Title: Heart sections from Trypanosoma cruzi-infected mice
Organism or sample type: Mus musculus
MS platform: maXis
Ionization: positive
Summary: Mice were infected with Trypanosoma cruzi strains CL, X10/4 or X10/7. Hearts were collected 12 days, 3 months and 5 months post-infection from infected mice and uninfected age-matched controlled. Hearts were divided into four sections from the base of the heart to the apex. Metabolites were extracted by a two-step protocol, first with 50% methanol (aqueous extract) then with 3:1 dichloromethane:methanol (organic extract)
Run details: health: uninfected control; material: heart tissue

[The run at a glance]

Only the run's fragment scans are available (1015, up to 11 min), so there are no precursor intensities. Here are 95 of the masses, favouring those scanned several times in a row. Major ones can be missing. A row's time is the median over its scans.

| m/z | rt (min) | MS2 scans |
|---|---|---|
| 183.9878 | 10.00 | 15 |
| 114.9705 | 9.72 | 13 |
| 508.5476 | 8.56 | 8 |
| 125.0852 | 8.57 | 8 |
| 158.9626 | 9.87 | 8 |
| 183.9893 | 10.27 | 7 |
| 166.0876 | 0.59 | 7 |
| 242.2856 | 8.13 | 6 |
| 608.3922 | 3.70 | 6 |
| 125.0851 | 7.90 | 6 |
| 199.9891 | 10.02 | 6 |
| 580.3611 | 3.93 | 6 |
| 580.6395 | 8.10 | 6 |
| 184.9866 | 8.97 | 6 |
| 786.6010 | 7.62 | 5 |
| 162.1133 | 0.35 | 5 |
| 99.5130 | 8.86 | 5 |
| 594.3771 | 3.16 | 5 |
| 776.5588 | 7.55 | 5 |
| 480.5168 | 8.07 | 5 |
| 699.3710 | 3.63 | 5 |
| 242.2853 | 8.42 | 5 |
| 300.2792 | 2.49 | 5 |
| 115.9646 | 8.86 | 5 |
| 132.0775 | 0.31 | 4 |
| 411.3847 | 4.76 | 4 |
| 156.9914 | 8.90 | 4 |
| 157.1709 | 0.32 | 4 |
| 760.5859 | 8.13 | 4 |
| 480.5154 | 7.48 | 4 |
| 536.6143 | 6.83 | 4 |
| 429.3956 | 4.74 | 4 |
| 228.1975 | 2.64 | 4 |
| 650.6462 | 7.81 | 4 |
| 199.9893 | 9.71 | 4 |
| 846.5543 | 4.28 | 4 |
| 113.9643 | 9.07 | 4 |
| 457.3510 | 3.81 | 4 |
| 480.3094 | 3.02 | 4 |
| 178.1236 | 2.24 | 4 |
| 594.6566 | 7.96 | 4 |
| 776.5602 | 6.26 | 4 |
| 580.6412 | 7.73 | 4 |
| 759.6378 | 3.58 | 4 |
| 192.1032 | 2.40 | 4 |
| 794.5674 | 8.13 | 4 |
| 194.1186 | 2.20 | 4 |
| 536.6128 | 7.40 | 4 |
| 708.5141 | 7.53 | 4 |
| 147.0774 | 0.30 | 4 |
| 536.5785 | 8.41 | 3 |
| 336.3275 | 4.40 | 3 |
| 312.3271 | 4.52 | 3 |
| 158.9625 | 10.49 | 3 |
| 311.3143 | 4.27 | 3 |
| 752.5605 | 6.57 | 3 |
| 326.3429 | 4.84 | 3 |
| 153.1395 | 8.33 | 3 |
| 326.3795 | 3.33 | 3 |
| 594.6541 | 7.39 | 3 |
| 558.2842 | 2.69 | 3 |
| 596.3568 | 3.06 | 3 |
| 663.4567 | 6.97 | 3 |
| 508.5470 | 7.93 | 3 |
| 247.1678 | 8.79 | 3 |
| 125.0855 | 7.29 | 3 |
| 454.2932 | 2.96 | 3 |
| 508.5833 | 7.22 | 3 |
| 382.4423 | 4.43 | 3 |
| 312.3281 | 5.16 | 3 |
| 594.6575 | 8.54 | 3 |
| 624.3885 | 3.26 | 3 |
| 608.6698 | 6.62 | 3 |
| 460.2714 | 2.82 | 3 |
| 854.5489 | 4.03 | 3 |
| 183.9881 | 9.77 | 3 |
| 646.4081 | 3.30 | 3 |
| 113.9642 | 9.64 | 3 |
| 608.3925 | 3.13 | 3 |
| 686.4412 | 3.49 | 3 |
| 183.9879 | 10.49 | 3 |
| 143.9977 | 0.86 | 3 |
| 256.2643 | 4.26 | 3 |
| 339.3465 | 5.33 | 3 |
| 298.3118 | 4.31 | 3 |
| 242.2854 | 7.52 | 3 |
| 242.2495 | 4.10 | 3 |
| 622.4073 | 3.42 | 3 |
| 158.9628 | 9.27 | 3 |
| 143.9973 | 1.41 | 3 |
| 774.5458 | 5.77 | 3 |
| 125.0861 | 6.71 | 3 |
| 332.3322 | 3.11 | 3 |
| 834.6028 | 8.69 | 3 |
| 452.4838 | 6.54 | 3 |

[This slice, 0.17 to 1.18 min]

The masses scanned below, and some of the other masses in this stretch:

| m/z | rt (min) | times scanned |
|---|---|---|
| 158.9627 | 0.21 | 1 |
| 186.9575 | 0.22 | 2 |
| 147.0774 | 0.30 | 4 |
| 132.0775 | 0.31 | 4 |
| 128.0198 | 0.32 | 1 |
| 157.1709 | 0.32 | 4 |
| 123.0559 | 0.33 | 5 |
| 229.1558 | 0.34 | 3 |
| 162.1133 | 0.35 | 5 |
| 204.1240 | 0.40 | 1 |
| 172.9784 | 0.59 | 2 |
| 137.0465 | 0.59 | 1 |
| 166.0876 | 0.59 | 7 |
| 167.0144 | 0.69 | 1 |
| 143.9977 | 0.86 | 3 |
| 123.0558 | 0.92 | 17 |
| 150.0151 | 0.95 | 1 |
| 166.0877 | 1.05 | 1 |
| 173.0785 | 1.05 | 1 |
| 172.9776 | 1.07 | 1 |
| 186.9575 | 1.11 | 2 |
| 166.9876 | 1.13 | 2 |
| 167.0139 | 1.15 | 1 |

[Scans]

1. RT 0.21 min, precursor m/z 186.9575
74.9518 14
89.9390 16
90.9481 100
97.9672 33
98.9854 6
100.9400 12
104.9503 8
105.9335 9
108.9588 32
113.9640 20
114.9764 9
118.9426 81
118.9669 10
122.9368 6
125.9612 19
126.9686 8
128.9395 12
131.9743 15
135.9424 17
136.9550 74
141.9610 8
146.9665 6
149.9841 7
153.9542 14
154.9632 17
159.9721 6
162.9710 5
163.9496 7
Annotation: Likely inorganic or metal-containing ion.

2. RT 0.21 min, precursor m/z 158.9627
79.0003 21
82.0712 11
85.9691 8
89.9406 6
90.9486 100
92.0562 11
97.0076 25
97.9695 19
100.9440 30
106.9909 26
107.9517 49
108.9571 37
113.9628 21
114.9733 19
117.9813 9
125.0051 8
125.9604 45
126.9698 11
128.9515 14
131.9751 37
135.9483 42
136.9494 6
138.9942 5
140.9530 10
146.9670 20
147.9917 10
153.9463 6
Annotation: Likely salt cluster ion.

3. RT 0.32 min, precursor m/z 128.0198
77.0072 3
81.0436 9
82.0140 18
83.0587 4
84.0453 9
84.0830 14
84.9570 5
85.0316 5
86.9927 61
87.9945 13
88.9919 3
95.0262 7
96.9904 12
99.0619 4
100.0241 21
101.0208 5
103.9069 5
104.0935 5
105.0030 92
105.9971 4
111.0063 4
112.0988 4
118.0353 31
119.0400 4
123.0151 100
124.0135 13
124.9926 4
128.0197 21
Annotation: Probably not a sample metabolite as such: magnesium adduct ion, MgC3H6NO3+.

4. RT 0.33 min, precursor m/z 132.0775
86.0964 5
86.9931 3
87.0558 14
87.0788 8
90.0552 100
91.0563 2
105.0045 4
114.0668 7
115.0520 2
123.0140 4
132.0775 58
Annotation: [M+H]+ of C4H9N3O2, probably Creatine, CN(CC(=O)O)C(=N)N. Likely class: Carboxylic acids and derivatives.
Assigned peaks: 87.0558 = C3H7N2O+ (loss of CH3NO) | 90.0552 = C3H8NO2+ (loss of CH2N2) | 114.0668 = C4H8N3O+ (loss of H2O) | 132.0775 = C4H10N3O2+ precursor
Structure candidates for C4H9N3O2 [M+H]+, most likely first: Creatine, CN(CC(=O)O)C(=N)N: 0.85 | none of these: 0.15

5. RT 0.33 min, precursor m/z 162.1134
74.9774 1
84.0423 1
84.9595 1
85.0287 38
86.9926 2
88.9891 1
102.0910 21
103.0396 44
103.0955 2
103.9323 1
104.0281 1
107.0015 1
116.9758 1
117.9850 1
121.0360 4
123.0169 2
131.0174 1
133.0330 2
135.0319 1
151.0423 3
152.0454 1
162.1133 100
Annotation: The ion is C7H16NO3+. This scan alone may not settle the call.
Assigned peaks: 85.0287 = C4H5O2+ | 102.0910 = C5H12NO+ (loss of C2H4O2) | 103.0396 = C4H7O3+ (loss of C3H9N) | 162.1133 = C7H16NO3+ precursor

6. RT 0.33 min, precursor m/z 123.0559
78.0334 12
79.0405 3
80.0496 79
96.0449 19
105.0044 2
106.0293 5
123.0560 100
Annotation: [M+H]+ of C6H6N2O, probably Nicotinamide, NC(=O)c1cccnc1.
Assigned peaks: 78.0334 = C5H4N+ (loss of CH3NO) | 80.0496 = C5H6N+ (loss of HNCO) | 96.0449 = C5H6NO+ (loss of HCN) | 106.0293 = C6H4NO+ (loss of NH3) | 123.0560 = C6H7N2O+ precursor
Structure candidates for C6H6N2O [M+H]+, most likely first: Nicotinamide, NC(=O)c1cccnc1: 0.90 | none of these: 0.10

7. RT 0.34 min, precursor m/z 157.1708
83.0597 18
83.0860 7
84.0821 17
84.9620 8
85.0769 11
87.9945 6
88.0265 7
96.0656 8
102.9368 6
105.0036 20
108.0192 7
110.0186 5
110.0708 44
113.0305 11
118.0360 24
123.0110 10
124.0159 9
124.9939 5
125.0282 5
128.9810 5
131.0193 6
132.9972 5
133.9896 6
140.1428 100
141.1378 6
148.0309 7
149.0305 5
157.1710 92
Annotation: Ion formula probably C9H21N2+. This scan alone may not settle the call.
Assigned peaks: 83.0860 = C6H11+ (loss of C3H10N2) | 84.0821 = C5H10N+ (loss of C4H11N) | 85.0769 = C4H9N2+ (loss of C5H12) | 140.1428 = C9H18N+ (loss of NH3) | 141.1378 = C8H17N2+ (loss of CH4) | 157.1710 = C9H21N2+ precursor

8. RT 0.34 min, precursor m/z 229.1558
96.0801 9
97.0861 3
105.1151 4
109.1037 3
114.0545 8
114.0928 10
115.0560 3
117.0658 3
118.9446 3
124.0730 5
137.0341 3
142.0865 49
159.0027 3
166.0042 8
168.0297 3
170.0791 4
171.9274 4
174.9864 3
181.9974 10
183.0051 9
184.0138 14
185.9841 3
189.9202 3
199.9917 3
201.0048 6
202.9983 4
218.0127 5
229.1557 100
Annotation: [M]+ of C11H21N2O3; best candidate, uncertain: Tmap, CC(C(=O)N1CCCC1C(=O)[O-])[N+](C)(C)C. This scan alone may not settle the call.
Assigned peaks: 96.0801 = C6H10N+ | 114.0545 = C5H8NO2+ | 114.0928 = C6H12NO+ | 117.0658 = C4H9N2O2+ | 142.0865 = C7H12NO2+ (loss of C4H9NO) | 229.1557 = C11H21N2O3+ precursor
Structure candidates for C11H20N2O3 [M]+, most likely first: Tmap, CC(C(=O)N1CCCC1C(=O)[O-])[N+](C)(C)C: 0.63 | none of these: 0.37

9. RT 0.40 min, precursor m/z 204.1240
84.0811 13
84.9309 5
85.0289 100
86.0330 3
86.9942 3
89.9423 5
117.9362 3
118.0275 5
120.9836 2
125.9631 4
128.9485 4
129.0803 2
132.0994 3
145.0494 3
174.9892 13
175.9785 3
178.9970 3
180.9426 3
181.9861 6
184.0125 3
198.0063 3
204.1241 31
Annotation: The ion is C9H18NO4+. This scan alone may not settle the call.
Assigned peaks: 84.0811 = C5H10N+ | 85.0289 = C4H5O2+ | 204.1241 = C9H18NO4+ precursor

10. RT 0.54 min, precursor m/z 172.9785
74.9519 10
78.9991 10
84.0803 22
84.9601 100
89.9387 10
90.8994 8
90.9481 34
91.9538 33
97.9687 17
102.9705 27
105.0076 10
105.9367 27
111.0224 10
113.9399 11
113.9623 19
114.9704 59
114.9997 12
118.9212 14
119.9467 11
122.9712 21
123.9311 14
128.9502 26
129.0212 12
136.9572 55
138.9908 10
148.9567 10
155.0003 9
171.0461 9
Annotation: Losses from the precursor: 2 H2O to 136.9572. Formula: undetermined. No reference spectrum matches.

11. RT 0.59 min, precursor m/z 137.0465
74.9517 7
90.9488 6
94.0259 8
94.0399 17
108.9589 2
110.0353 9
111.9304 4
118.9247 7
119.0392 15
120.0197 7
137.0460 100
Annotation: C5H5N4O+; most likely C5H4N4O as [M+H]+. No structure assigned.

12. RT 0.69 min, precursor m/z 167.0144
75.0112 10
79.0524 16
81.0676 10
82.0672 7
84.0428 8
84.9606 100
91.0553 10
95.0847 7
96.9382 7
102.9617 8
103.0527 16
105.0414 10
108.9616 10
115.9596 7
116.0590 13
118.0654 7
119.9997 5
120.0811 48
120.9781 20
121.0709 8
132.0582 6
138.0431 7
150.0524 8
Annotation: Probably not a sample metabolite as such: calcium adduct ion, CaC5H7N2O2+. This scan alone may not settle the call.

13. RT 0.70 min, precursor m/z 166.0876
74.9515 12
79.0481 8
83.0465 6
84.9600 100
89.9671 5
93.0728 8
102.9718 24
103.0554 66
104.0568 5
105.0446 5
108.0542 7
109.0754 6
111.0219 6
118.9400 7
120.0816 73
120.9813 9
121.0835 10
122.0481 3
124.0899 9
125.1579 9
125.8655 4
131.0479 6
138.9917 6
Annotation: Losses from the precursor: CH2O2 to 120.0816. Fragments with one fitting formula: 120.0816 C8H10N+, 103.0554 C8H7+. Formula: undetermined. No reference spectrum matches.

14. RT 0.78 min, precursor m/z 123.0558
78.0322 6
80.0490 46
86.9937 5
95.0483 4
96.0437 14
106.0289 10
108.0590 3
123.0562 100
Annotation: [M+H]+ of C6H6N2O, probably Nicotinamide, NC(=O)c1cccnc1. This scan alone may not settle the call.
Assigned peaks: 80.0490 = C5H6N+ (loss of HNCO) | 96.0437 = C5H6NO+ (loss of HCN) | 106.0289 = C6H4NO+ (loss of NH3) | 123.0562 = C6H7N2O+ precursor
Structure candidates for C6H6N2O [M+H]+, most likely first: Nicotinamide, NC(=O)c1cccnc1: 0.76 | none of these: 0.24

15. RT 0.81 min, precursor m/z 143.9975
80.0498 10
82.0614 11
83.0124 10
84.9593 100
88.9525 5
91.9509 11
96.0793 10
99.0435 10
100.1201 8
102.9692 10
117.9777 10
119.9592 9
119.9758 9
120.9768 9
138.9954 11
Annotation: Likely inorganic or metal-containing ion. This scan alone may not settle the call.

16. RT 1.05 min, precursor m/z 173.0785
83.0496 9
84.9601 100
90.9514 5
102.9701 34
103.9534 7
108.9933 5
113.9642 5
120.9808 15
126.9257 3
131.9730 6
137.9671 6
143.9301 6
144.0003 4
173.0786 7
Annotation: Likely inorganic or metal-containing ion. This scan alone may not settle the call.

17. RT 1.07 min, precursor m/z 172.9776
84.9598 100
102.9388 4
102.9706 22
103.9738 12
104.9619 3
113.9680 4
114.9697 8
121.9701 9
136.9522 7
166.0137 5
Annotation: Likely inorganic or metal-containing ion.

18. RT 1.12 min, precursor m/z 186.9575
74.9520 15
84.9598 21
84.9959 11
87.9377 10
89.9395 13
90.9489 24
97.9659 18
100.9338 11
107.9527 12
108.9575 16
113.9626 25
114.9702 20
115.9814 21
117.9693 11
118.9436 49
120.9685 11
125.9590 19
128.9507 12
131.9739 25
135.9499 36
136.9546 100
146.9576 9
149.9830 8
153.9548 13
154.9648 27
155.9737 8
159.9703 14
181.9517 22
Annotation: Likely inorganic or metal-containing ion. This scan alone may not settle the call.

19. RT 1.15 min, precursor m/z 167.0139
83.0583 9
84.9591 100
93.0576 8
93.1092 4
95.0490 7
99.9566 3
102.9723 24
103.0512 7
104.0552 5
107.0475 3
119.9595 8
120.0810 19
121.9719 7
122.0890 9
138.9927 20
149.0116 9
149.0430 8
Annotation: Likely inorganic or metal-containing ion.

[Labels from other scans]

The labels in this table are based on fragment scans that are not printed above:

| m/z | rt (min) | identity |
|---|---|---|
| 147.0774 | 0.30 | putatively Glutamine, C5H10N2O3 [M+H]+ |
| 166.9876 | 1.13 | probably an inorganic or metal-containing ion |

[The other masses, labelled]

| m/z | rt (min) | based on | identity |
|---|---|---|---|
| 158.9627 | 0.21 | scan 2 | probably a salt cluster ion |
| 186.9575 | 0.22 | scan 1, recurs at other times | probably an inorganic or metal-containing ion (perhaps background, or a peak's tail) |
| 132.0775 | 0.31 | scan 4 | likely Creatine, C4H9N3O2 [M+H]+ |
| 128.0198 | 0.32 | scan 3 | probably a magnesium adduct ion |
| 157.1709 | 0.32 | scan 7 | tentatively C9H21N2+ |
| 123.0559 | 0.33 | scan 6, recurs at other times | likely Nicotinamide, C6H6N2O [M+H]+ (perhaps background, or a peak's tail) |
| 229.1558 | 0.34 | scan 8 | tentatively Tmap, C11H21N2O3 [M]+ |
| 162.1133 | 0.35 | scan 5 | probably C7H16NO3+ |
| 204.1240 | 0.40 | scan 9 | probably C9H18NO4+ |
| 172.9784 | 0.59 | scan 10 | no label |
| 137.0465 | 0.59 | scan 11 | probably C5H4N4O [M+H]+ |
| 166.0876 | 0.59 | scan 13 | no label |
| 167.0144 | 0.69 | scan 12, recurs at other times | probably a calcium adduct ion (perhaps background, or a peak's tail) |
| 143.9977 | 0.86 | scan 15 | probably an inorganic or metal-containing ion |
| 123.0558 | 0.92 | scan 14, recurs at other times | likely Nicotinamide, C6H6N2O [M+H]+ (perhaps background, or a peak's tail) |
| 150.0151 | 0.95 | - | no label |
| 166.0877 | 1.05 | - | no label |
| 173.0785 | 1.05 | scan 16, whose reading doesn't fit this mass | no label |
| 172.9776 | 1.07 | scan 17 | probably an inorganic or metal-containing ion |
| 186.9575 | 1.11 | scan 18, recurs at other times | probably an inorganic or metal-containing ion (perhaps background, or a peak's tail) |
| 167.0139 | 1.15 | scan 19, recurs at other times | probably an inorganic or metal-containing ion (perhaps background, or a peak's tail) |